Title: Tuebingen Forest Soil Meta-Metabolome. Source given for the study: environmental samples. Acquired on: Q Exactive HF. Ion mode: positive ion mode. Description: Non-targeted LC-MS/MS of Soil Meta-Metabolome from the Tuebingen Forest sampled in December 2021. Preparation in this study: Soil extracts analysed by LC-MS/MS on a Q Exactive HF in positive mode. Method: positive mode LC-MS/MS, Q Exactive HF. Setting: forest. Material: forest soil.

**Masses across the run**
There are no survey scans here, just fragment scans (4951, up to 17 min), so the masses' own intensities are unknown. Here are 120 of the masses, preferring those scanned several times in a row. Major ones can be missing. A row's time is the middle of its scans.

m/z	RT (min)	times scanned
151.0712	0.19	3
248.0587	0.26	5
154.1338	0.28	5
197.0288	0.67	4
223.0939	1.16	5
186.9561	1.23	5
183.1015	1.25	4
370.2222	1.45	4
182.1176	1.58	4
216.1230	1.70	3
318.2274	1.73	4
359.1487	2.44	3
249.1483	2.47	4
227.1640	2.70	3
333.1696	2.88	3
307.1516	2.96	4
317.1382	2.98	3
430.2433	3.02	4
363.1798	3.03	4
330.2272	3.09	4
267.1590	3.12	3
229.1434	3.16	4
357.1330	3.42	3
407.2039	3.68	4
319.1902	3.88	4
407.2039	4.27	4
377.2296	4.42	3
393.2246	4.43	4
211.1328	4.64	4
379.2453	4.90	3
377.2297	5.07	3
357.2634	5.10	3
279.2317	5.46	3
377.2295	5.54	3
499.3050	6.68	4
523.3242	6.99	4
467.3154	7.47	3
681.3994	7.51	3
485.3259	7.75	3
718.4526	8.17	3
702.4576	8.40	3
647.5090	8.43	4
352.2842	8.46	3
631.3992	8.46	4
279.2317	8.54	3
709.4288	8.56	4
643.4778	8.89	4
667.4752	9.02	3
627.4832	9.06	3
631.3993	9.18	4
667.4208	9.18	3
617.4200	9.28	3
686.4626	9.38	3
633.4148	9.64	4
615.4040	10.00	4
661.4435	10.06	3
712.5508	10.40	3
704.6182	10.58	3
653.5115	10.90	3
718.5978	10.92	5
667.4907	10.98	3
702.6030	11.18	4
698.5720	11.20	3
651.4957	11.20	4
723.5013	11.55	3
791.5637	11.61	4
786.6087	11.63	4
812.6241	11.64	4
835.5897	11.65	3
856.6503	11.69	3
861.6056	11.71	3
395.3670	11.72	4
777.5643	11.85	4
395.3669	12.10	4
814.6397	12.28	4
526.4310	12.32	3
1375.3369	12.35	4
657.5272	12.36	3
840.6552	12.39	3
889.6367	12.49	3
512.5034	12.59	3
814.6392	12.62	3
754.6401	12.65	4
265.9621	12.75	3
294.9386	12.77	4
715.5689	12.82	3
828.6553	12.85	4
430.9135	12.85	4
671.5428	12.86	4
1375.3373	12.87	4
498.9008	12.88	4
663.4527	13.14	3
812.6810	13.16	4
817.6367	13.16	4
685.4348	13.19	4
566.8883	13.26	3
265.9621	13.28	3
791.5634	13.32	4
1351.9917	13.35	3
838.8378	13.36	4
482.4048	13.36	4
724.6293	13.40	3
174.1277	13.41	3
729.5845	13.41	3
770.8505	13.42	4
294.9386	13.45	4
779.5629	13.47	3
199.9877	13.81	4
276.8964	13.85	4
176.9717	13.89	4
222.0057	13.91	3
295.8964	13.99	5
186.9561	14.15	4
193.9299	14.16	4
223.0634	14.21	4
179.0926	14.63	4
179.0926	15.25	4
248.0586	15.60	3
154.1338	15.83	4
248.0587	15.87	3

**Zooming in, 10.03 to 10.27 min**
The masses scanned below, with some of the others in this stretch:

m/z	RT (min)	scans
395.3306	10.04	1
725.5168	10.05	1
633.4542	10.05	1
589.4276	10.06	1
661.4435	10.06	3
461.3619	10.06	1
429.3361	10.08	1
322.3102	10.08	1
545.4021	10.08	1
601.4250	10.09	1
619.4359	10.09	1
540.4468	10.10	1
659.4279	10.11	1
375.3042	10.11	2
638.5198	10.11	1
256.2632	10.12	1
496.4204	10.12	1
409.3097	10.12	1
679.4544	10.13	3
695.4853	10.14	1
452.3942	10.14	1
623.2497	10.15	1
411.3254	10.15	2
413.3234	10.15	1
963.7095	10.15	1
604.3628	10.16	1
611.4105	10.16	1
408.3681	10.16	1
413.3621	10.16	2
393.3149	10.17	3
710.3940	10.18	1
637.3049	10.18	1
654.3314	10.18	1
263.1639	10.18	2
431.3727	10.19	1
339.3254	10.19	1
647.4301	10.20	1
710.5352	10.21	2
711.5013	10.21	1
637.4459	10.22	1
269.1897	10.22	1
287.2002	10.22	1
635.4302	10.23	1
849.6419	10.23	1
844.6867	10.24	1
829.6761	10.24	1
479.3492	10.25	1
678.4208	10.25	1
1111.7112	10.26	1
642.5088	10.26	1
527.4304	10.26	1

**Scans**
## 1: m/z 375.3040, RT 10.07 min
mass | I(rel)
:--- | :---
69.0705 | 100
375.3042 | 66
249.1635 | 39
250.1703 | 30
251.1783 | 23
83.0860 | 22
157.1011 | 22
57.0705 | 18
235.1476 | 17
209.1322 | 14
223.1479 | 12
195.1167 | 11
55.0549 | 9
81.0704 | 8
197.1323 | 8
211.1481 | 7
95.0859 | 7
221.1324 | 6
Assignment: The ion is C28H39+.
Peak assignments: m/z 55.0549 C4H7+ | m/z 57.0705 C4H9+ | m/z 69.0705 C5H9+ | m/z 81.0704 C6H9+ | m/z 83.0860 C6H11+ | m/z 95.0859 C7H11+ | m/z 195.1167 C15H15+ loss of C13H24 | m/z 197.1323 C15H17+ loss of C13H22 | m/z 209.1322 C16H17+ loss of C12H22 | m/z 211.1481 C16H19+ loss of C12H20 | m/z 221.1324 C17H17+ loss of C11H22 | m/z 223.1479 C17H19+ loss of C11H20 | m/z 235.1476 C18H19+ loss of C10H20 | m/z 249.1635 C19H21+ loss of C9H18 | m/z 375.3042 C28H39+ (precursor)

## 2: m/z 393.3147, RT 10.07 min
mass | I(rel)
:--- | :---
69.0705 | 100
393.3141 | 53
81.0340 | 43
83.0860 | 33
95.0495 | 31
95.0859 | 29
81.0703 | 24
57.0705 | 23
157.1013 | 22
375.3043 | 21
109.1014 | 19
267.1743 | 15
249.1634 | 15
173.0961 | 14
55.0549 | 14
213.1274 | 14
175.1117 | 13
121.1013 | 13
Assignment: The ion is C28H41O+.
Peak assignments: m/z 55.0549 C4H7+ | m/z 57.0705 C4H9+ | m/z 69.0705 C5H9+ | m/z 81.0340 C5H5O+ | m/z 81.0703 C6H9+ | m/z 83.0860 C6H11+ | m/z 95.0495 C6H7O+ | m/z 95.0859 C7H11+ | m/z 109.1014 C8H13+ | m/z 173.0961 C12H13O+ | m/z 175.1117 C12H15O+ | m/z 213.1274 C15H17O+ loss of C13H24 | m/z 249.1634 C19H21+ loss of C9H20O | m/z 267.1743 C19H23O+ loss of C9H18 | m/z 375.3043 C28H39+ loss of H2O | m/z 393.3141 C28H41O+ (precursor)

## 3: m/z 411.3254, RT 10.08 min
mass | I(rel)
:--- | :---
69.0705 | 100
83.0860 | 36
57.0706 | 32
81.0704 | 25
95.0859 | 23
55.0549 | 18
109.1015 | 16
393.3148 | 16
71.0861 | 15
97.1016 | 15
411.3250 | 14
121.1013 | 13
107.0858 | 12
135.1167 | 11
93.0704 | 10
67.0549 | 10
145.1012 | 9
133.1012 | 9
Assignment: The ion is C28H43O2+.
Peak assignments: m/z 55.0549 C4H7+ | m/z 57.0706 C4H9+ | m/z 67.0549 C5H7+ | m/z 69.0705 C5H9+ | m/z 71.0861 C5H11+ | m/z 81.0704 C6H9+ | m/z 83.0860 C6H11+ | m/z 93.0704 C7H9+ | m/z 95.0859 C7H11+ | m/z 97.1016 C7H13+ | m/z 107.0858 C8H11+ | m/z 109.1015 C8H13+ | m/z 393.3148 C28H41O+ loss of H2O | m/z 411.3250 C28H43O2+ (precursor)

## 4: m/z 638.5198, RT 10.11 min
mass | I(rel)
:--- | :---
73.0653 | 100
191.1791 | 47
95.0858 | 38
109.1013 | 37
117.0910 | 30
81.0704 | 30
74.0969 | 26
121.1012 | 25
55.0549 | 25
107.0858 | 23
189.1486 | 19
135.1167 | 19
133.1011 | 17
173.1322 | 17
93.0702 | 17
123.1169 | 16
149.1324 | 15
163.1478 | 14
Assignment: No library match. No formula scored well. Small ions: 149.1324 C11H17+, 117.0910 C6H13O2+, 109.1013 C8H13+, 107.0858 C8H11+, 95.0858 C7H11+, 93.0702 C7H9+, 81.0704 C6H9+, 74.0969 C4H12N+, 73.0653 C4H9O+.

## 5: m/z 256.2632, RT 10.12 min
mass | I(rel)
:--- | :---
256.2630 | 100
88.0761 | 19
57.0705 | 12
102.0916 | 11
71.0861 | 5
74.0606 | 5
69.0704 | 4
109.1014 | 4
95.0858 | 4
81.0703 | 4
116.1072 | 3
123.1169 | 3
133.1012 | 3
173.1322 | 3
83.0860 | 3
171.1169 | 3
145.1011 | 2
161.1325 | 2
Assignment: The ion is C16H34NO+. Class: Fatty Acyls. May be an in-source fragment.
Peak assignments: m/z 57.0705 C4H9+ loss of C12H25NO | m/z 69.0704 C5H9+ loss of C11H25NO | m/z 71.0861 C5H11+ loss of C11H23NO | m/z 74.0606 C3H8NO+ loss of C13H26 | m/z 81.0703 C6H9+ | m/z 83.0860 C6H11+ loss of C10H23NO | m/z 88.0761 C4H10NO+ loss of C12H24 | m/z 95.0858 C7H11+ | m/z 102.0916 C5H12NO+ loss of C11H22 | m/z 109.1014 C8H13+ | m/z 116.1072 C6H14NO+ loss of C10H20 | m/z 256.2630 C16H34NO+ (precursor)

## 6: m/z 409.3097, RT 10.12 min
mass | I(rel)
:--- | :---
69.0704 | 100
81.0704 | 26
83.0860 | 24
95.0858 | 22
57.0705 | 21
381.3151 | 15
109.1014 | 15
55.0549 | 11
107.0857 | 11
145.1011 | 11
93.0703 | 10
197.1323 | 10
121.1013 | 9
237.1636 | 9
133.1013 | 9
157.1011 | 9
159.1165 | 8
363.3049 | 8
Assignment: The ion is C28H41O2+.
Peak assignments: m/z 55.0549 C4H7+ | m/z 57.0705 C4H9+ | m/z 69.0704 C5H9+ | m/z 81.0704 C6H9+ | m/z 83.0860 C6H11+ | m/z 93.0703 C7H9+ | m/z 95.0858 C7H11+ | m/z 107.0857 C8H11+ | m/z 109.1014 C8H13+ | m/z 197.1323 C15H17+ | m/z 237.1636 C18H21+ loss of C10H20O2 | m/z 363.3049 C27H39+ loss of CH2O2 | m/z 381.3151 C27H41O+ loss of CO

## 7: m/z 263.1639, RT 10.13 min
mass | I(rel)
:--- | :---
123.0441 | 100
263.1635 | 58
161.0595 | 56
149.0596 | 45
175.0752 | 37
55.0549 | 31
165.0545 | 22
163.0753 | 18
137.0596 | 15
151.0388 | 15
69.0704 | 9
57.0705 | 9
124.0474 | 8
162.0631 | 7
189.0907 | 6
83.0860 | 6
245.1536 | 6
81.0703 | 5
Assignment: The ion is C16H23O3+.
Peak assignments: m/z 55.0549 C4H7+ | m/z 57.0705 C4H9+ | m/z 69.0704 C5H9+ loss of C11H14O3 | m/z 81.0703 C6H9+ loss of C10H14O3 | m/z 83.0860 C6H11+ loss of C10H12O3 | m/z 123.0441 C7H7O2+ loss of C9H16O | m/z 137.0596 C8H9O2+ loss of C8H14O | m/z 149.0596 C9H9O2+ loss of C7H14O | m/z 151.0388 C8H7O3+ loss of C8H16 | m/z 161.0595 C10H9O2+ loss of C6H14O | m/z 163.0753 C10H11O2+ loss of C6H12O | m/z 165.0545 C9H9O3+ loss of C7H14 | m/z 175.0752 C11H11O2+ loss of C5H12O | m/z 189.0907 C12H13O2+ loss of C4H10O | m/z 245.1536 C16H21O2+ loss of H2O | m/z 263.1635 C16H23O3+ (precursor)

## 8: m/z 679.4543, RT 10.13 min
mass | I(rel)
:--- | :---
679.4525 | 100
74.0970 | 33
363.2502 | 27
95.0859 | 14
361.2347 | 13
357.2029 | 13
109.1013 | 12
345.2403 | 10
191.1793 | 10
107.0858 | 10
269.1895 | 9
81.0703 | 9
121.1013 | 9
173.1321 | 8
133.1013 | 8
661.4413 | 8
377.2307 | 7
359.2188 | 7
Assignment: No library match. Tentative formulas, best first: C37H63N2O9+, score 0.28. Small ions: 109.1013 C8H13+, 107.0858 C8H11+, 95.0859 C7H11+, 81.0703 C6H9+, 74.0970 C4H12N+.

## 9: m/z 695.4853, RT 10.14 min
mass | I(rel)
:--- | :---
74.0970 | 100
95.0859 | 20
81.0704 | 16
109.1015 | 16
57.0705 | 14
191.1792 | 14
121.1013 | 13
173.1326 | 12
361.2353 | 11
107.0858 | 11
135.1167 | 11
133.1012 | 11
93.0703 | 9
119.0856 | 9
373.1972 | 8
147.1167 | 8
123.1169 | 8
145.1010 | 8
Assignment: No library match. No formula scored well. Small ions: 119.0856 C9H11+, 109.1015 C8H13+, 107.0858 C8H11+, 95.0859 C7H11+, 93.0703 C7H9+, 81.0704 C6H9+, 74.0970 C4H12N+.

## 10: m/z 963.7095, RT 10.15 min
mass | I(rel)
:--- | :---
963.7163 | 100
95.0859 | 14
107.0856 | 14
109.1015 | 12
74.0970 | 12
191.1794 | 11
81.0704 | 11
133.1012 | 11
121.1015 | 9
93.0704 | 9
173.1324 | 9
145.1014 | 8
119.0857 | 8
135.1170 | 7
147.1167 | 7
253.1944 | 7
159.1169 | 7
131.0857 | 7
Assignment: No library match. No formula scored well. Small ions: 119.0857 C9H11+, 109.1015 C8H13+, 107.0856 C8H11+, 95.0859 C7H11+, 93.0704 C7H9+, 81.0704 C6H9+.

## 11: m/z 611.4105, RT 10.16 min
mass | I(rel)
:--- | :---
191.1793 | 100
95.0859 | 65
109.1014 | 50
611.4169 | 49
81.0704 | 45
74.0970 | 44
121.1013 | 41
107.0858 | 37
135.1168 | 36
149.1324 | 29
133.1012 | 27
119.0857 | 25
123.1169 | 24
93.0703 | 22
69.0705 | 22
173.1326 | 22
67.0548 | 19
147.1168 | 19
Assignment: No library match. Tentative formulas, best first: C29H59N2O11+, score 0.14. Small ions: 149.1324 C11H17+, 119.0857 C9H11+, 109.1014 C8H13+, 107.0858 C8H11+, 95.0859 C7H11+, 93.0703 C7H9+, 81.0704 C6H9+, 74.0970 C4H12N+.

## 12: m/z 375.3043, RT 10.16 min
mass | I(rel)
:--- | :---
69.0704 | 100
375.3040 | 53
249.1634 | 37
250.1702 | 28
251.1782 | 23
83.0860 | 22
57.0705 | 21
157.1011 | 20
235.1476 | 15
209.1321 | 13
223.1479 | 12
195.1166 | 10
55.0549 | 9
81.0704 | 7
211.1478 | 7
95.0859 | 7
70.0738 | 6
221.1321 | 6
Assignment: The ion is C28H39+.
Peak assignments: m/z 55.0549 C4H7+ | m/z 57.0705 C4H9+ | m/z 69.0704 C5H9+ | m/z 81.0704 C6H9+ | m/z 83.0860 C6H11+ | m/z 95.0859 C7H11+ | m/z 195.1166 C15H15+ loss of C13H24 | m/z 209.1321 C16H17+ loss of C12H22 | m/z 211.1478 C16H19+ loss of C12H20 | m/z 221.1321 C17H17+ loss of C11H22 | m/z 223.1479 C17H19+ loss of C11H20 | m/z 235.1476 C18H19+ loss of C10H20 | m/z 249.1634 C19H21+ loss of C9H18 | m/z 375.3040 C28H39+ (precursor)

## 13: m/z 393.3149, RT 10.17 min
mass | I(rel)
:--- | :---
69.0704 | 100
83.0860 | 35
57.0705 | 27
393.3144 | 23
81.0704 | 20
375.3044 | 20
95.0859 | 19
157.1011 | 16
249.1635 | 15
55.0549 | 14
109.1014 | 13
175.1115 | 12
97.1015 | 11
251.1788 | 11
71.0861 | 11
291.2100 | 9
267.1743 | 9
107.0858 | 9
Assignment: The ion is C28H41O+. Class: Steroids and steroid derivatives.
Peak assignments: m/z 55.0549 C4H7+ | m/z 57.0705 C4H9+ | m/z 69.0704 C5H9+ | m/z 71.0861 C5H11+ | m/z 81.0704 C6H9+ | m/z 83.0860 C6H11+ | m/z 95.0859 C7H11+ | m/z 97.1015 C7H13+ | m/z 107.0858 C8H11+ | m/z 109.1014 C8H13+ | m/z 175.1115 C12H15O+ | m/z 249.1635 C19H21+ loss of C9H20O | m/z 251.1788 C19H23+ loss of C9H18O | m/z 267.1743 C19H23O+ loss of C9H18 | m/z 375.3044 C28H39+ loss of H2O | m/z 393.3144 C28H41O+ (precursor)

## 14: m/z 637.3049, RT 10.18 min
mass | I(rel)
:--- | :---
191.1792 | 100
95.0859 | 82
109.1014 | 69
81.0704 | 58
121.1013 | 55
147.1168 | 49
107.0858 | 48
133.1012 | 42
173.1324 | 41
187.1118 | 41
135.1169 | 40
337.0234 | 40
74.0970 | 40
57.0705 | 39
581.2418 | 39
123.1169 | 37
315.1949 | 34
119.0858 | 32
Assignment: Tentatively CC(C)(C)c1ccc(OP2(=O)OCC3(CO2)COP(=O)(Oc2ccc(C(C)(C)C)cc2C(C)(C)C)OC3)c(C(C)(C)C)c1 (C33H50O8P2, [M+H]+). This scan alone may not settle the call.
Candidates for C33H50O8P2 [M+H]+, with the chance of each: CC(C)(C)c1ccc(OP2(=O)OCC3(CO2)COP(=O)(Oc2ccc(C(C)(C)C)cc2C(C)(C)C)OC3)c(C(C)(C)C)c1, p=0.60 | none of these, p=0.40
Peak assignments: m/z 57.0705 C4H9+ | m/z 81.0704 C6H9+ | m/z 95.0859 C7H11+ | m/z 107.0858 C8H11+ | m/z 109.1014 C8H13+ | m/z 119.0858 C9H11+ | m/z 187.1118 C13H15O+ | m/z 191.1792 C14H23+ | m/z 315.1949 C20H27O3+ | m/z 337.0234 C11H15O8P2+ | m/z 581.2418 C29H43O8P2+ loss of C4H8

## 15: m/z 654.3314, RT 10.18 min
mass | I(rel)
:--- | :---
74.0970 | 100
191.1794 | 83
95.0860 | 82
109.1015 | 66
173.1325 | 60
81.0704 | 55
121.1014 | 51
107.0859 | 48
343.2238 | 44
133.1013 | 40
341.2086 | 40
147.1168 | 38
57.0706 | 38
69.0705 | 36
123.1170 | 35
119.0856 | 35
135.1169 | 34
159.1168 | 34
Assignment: Comes out with scan 14, and the two masses fit one molecule, C33H50O8P2, as [M+H]+ there and [M+NH4]+ here. So this ion is probably C33H54NO8P2+.
Peak assignments: m/z 57.0706 C4H9+ | m/z 69.0705 C5H9+ | m/z 81.0704 C6H9+ | m/z 95.0860 C7H11+ | m/z 107.0859 C8H11+ | m/z 109.1015 C8H13+ | m/z 119.0856 C9H11+ | m/z 191.1794 C14H23+

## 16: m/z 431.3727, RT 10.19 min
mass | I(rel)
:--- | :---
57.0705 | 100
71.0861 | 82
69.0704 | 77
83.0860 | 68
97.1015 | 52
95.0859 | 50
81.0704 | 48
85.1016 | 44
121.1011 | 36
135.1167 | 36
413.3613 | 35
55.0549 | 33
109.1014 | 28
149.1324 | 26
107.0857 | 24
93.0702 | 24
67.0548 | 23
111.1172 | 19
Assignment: Best ion formula, uncertain: C25H51O5+. Another ion of the same compound would help confirm this.
Peak assignments: m/z 55.0549 C4H7+ | m/z 57.0705 C4H9+ | m/z 67.0548 C5H7+ | m/z 69.0704 C5H9+ | m/z 71.0861 C5H11+ | m/z 81.0704 C6H9+ | m/z 83.0860 C6H11+ | m/z 85.1016 C6H13+ | m/z 93.0702 C7H9+ | m/z 95.0859 C7H11+ | m/z 97.1015 C7H13+ | m/z 107.0857 C8H11+ | m/z 109.1014 C8H13+ | m/z 111.1172 C8H15+ | m/z 149.1324 C11H17+

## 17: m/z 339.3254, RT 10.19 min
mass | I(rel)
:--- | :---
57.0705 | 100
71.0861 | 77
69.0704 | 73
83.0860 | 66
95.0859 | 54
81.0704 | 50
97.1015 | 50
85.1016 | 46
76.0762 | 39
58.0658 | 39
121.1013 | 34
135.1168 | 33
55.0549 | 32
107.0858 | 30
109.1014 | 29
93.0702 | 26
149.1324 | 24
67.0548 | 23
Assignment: C22H43O2+; most likely C22H44O3 as [M+H-H2O]+. No structure assigned.
Peak assignments: m/z 55.0549 C4H7+ | m/z 57.0705 C4H9+ | m/z 67.0548 C5H7+ | m/z 69.0704 C5H9+ | m/z 71.0861 C5H11+ | m/z 81.0704 C6H9+ | m/z 83.0860 C6H11+ | m/z 85.1016 C6H13+ | m/z 93.0702 C7H9+ | m/z 95.0859 C7H11+ | m/z 97.1015 C7H13+ | m/z 107.0858 C8H11+ | m/z 109.1014 C8H13+ | m/z 149.1324 C11H17+

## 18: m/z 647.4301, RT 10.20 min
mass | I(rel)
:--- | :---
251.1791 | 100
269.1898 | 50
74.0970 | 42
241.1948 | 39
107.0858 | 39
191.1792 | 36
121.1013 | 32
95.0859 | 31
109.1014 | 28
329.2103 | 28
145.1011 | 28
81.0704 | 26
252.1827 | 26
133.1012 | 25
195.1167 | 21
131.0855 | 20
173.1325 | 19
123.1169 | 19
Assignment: Best ion formula, uncertain: C41H59O6+.
Peak assignments: m/z 81.0704 C6H9+ | m/z 95.0859 C7H11+ | m/z 107.0858 C8H11+ | m/z 109.1014 C8H13+ | m/z 191.1792 C14H23+ | m/z 195.1167 C15H15+ | m/z 241.1948 C18H25+ | m/z 251.1791 C19H23+ | m/z 269.1898 C19H25O+

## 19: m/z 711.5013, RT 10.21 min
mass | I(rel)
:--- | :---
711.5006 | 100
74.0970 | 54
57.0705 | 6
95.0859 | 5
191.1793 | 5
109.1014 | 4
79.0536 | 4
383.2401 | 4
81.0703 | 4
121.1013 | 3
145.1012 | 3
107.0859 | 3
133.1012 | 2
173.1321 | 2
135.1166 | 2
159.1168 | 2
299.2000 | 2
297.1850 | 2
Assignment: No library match. No formula scored well. Small ions: 109.1014 C8H13+, 95.0859 C7H11+, 81.0703 C6H9+, 74.0970 C4H12N+.

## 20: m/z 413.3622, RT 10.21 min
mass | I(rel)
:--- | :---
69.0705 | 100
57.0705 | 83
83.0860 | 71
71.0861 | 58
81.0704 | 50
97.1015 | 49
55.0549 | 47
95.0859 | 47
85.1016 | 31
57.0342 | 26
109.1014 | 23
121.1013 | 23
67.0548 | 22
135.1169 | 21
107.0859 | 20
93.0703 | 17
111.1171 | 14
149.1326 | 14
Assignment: The ion is C25H49O4+.
Peak assignments: m/z 55.0549 C4H7+ | m/z 57.0342 C3H5O+ | m/z 57.0705 C4H9+ | m/z 67.0548 C5H7+ | m/z 69.0705 C5H9+ | m/z 71.0861 C5H11+ | m/z 81.0704 C6H9+ | m/z 83.0860 C6H11+ | m/z 85.1016 C6H13+ | m/z 93.0703 C7H9+ | m/z 95.0859 C7H11+ | m/z 97.1015 C7H13+ | m/z 107.0859 C8H11+ | m/z 109.1014 C8H13+ | m/z 111.1171 C8H15+ | m/z 149.1326 C11H17+

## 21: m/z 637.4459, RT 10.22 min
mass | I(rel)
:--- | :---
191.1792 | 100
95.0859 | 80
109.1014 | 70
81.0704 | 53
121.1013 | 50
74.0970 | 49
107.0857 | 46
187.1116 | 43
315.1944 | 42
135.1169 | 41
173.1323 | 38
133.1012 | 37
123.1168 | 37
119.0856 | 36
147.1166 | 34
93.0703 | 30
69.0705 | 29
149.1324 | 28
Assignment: The ion is C40H61O6+. Class: Prenol lipids.
Peak assignments: m/z 69.0705 C5H9+ | m/z 81.0704 C6H9+ | m/z 93.0703 C7H9+ | m/z 95.0859 C7H11+ | m/z 107.0857 C8H11+ | m/z 109.1014 C8H13+ | m/z 119.0856 C9H11+ | m/z 149.1324 C11H17+ | m/z 187.1116 C13H15O+ | m/z 191.1792 C14H23+

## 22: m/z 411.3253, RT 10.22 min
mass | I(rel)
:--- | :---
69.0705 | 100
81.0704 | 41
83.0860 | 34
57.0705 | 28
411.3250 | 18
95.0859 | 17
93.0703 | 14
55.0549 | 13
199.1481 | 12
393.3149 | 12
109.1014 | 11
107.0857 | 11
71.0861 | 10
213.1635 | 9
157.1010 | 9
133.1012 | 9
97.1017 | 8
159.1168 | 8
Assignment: The ion is C28H43O2+. Class: Steroids and steroid derivatives.
Peak assignments: m/z 55.0549 C4H7+ | m/z 57.0705 C4H9+ | m/z 69.0705 C5H9+ | m/z 71.0861 C5H11+ | m/z 81.0704 C6H9+ | m/z 83.0860 C6H11+ | m/z 93.0703 C7H9+ | m/z 95.0859 C7H11+ | m/z 97.1017 C7H13+ | m/z 107.0857 C8H11+ | m/z 109.1014 C8H13+ | m/z 199.1481 C15H19+ | m/z 213.1635 C16H21+ loss of C12H22O2 | m/z 393.3149 C28H41O+ loss of H2O | m/z 411.3250 C28H43O2+ (precursor)

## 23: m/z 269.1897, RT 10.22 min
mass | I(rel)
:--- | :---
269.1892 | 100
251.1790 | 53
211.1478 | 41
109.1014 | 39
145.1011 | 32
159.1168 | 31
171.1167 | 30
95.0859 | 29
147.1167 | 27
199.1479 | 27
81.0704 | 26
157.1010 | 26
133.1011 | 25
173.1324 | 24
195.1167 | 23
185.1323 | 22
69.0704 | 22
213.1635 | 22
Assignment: The ion is C19H25O+.
Peak assignments: m/z 69.0704 C5H9+ | m/z 81.0704 C6H9+ loss of C13H16O | m/z 95.0859 C7H11+ loss of C12H14O | m/z 109.1014 C8H13+ loss of C11H12O | m/z 185.1323 C14H17+ loss of C5H8O | m/z 195.1167 C15H15+ loss of C4H10O | m/z 199.1479 C15H19+ loss of C4H6O | m/z 211.1478 C16H19+ loss of C3H6O | m/z 213.1635 C16H21+ loss of C3H4O | m/z 251.1790 C19H23+ loss of H2O | m/z 269.1892 C19H25O+ (precursor)

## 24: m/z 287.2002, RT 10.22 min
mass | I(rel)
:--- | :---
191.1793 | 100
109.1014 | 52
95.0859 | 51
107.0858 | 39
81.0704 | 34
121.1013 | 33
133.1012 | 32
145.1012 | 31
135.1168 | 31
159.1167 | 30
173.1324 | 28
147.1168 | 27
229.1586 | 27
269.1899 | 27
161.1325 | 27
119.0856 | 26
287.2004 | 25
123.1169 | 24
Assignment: The ion is C19H27O2+.
Peak assignments: m/z 81.0704 C6H9+ | m/z 95.0859 C7H11+ loss of C12H16O2 | m/z 107.0858 C8H11+ loss of C11H16O2 | m/z 109.1014 C8H13+ loss of C11H14O2 | m/z 119.0856 C9H11+ loss of C10H16O2 | m/z 161.1325 C12H17+ loss of C7H10O2 | m/z 191.1793 C14H23+ loss of C5H4O2 | m/z 229.1586 C16H21O+ loss of C3H6O | m/z 269.1899 C19H25O+ loss of H2O | m/z 287.2004 C19H27O2+ (precursor)

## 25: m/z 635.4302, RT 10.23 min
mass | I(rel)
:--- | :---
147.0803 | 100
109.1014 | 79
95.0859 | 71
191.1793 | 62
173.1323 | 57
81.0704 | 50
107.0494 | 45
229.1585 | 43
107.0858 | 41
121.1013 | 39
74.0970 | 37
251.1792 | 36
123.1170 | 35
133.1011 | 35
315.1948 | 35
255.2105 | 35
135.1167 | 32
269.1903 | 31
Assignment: Best ion formula, uncertain: C40H59O6+. Another ion of the same compound would help confirm this.
Peak assignments: m/z 81.0704 C6H9+ | m/z 95.0859 C7H11+ | m/z 107.0494 C7H7O+ | m/z 107.0858 C8H11+ | m/z 109.1014 C8H13+ | m/z 147.0803 C10H11O+ | m/z 191.1793 C14H23+ | m/z 229.1585 C16H21O+ | m/z 251.1792 C19H23+ | m/z 255.2105 C19H27+ | m/z 269.1903 C19H25O+

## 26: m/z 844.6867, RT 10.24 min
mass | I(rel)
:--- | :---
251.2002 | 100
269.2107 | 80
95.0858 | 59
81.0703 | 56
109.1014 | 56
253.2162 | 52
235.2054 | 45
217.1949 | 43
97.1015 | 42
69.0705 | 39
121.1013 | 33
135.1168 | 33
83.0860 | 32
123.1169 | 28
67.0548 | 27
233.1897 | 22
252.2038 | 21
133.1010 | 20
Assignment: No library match. No formula scored well. Small ions: 109.1014 C8H13+, 97.1015 C7H13+, 95.0858 C7H11+, 83.0860 C6H11+, 81.0703 C6H9+.

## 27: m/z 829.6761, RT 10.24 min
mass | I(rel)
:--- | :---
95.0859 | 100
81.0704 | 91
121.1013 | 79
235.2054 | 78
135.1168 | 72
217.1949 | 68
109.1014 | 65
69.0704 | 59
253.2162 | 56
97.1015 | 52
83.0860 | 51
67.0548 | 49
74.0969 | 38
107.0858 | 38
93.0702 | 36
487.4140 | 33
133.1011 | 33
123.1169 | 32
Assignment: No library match. No formula scored well. Small ions: 109.1014 C8H13+, 107.0858 C8H11+, 97.1015 C7H13+, 95.0859 C7H11+, 93.0702 C7H9+, 83.0860 C6H11+, 81.0704 C6H9+, 74.0969 C4H12N+, 69.0704 C5H9+.

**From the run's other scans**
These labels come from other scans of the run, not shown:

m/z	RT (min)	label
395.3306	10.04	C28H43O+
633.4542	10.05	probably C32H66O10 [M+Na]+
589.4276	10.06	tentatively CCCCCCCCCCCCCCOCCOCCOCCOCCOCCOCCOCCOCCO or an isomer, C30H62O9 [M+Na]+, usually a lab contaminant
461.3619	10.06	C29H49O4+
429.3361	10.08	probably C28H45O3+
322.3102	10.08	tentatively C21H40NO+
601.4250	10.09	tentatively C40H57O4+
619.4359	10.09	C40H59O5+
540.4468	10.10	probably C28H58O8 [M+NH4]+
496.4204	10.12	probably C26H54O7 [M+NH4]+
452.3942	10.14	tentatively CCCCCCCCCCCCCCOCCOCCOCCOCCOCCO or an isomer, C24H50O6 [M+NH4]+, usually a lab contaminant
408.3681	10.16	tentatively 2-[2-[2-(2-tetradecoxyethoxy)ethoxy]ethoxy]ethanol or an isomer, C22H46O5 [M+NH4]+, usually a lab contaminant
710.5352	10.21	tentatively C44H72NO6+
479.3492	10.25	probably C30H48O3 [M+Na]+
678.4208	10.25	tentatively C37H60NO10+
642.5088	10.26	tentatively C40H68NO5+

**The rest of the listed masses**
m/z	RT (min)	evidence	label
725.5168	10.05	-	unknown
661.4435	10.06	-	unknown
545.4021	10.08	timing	probably [M+Na]+ of the molecule that gives 540.4468 (C28H58O8)
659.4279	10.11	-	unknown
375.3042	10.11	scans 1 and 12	C28H39+
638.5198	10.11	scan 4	unknown
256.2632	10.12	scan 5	C16H34NO+
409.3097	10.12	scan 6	C28H41O2+
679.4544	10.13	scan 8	unknown
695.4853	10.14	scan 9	unknown
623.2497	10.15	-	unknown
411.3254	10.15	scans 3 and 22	C28H43O2+
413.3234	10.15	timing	probably [M+Na]+ of the molecule that gives 408.3681 (C22H46O5), usually a lab contaminant
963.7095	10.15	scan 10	unknown
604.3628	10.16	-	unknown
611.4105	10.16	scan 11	unknown
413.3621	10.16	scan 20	C25H49O4+
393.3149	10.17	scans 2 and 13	C28H41O+
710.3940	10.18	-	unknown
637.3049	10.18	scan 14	tentatively CC(C)(C)c1ccc(OP2(=O)OCC3(CO2)COP(=O)(Oc2ccc(C(C)(C)C)cc2C(C)(C)C)OC3)c(C(C)(C)C)c1, C33H50O8P2 [M+H]+, usually a lab contaminant
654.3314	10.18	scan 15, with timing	probably [M+NH4]+ of the molecule that gives 637.3049 (C33H50O8P2), usually a lab contaminant
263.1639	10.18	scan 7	C16H23O3+
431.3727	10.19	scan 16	tentatively C25H51O5+
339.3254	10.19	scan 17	probably C22H44O3 [M+H-H2O]+
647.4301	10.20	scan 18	tentatively C41H59O6+
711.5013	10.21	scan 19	unknown
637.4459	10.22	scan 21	C40H61O6+
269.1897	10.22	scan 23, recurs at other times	C19H25O+ (perhaps background, or a peak's tail)
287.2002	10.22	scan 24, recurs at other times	C19H27O2+ (perhaps background, or a peak's tail)
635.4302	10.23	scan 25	tentatively C40H59O6+
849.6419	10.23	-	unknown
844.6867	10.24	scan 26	unknown
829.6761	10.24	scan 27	unknown
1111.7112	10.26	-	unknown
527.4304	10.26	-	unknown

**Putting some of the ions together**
- At 10.10 min, 2 masses probably come from one molecule, C28H58O8: 540.4468 [M+NH4]+ and 545.4021 [M+Na]+.
- At 10.16 min, 2 masses probably come from one molecule, tentatively 2-[2-[2-(2-tetradecoxyethoxy)ethoxy]ethoxy]ethanol or an isomer (C22H46O5), usually a lab contaminant: 408.3681 [M+NH4]+ and 413.3234 [M+Na]+.
- At 10.18 min, 2 masses probably come from one molecule, tentatively CC(C)(C)c1ccc(OP2(=O)OCC3(CO2)COP(=O)(Oc2ccc(C(C)(C)C)cc2C(C)(C)C)OC3)c(C(C)(C)C)c1 (C33H50O8P2), usually a lab contaminant: 637.3049 [M+H]+ and 654.3314 [M+NH4]+.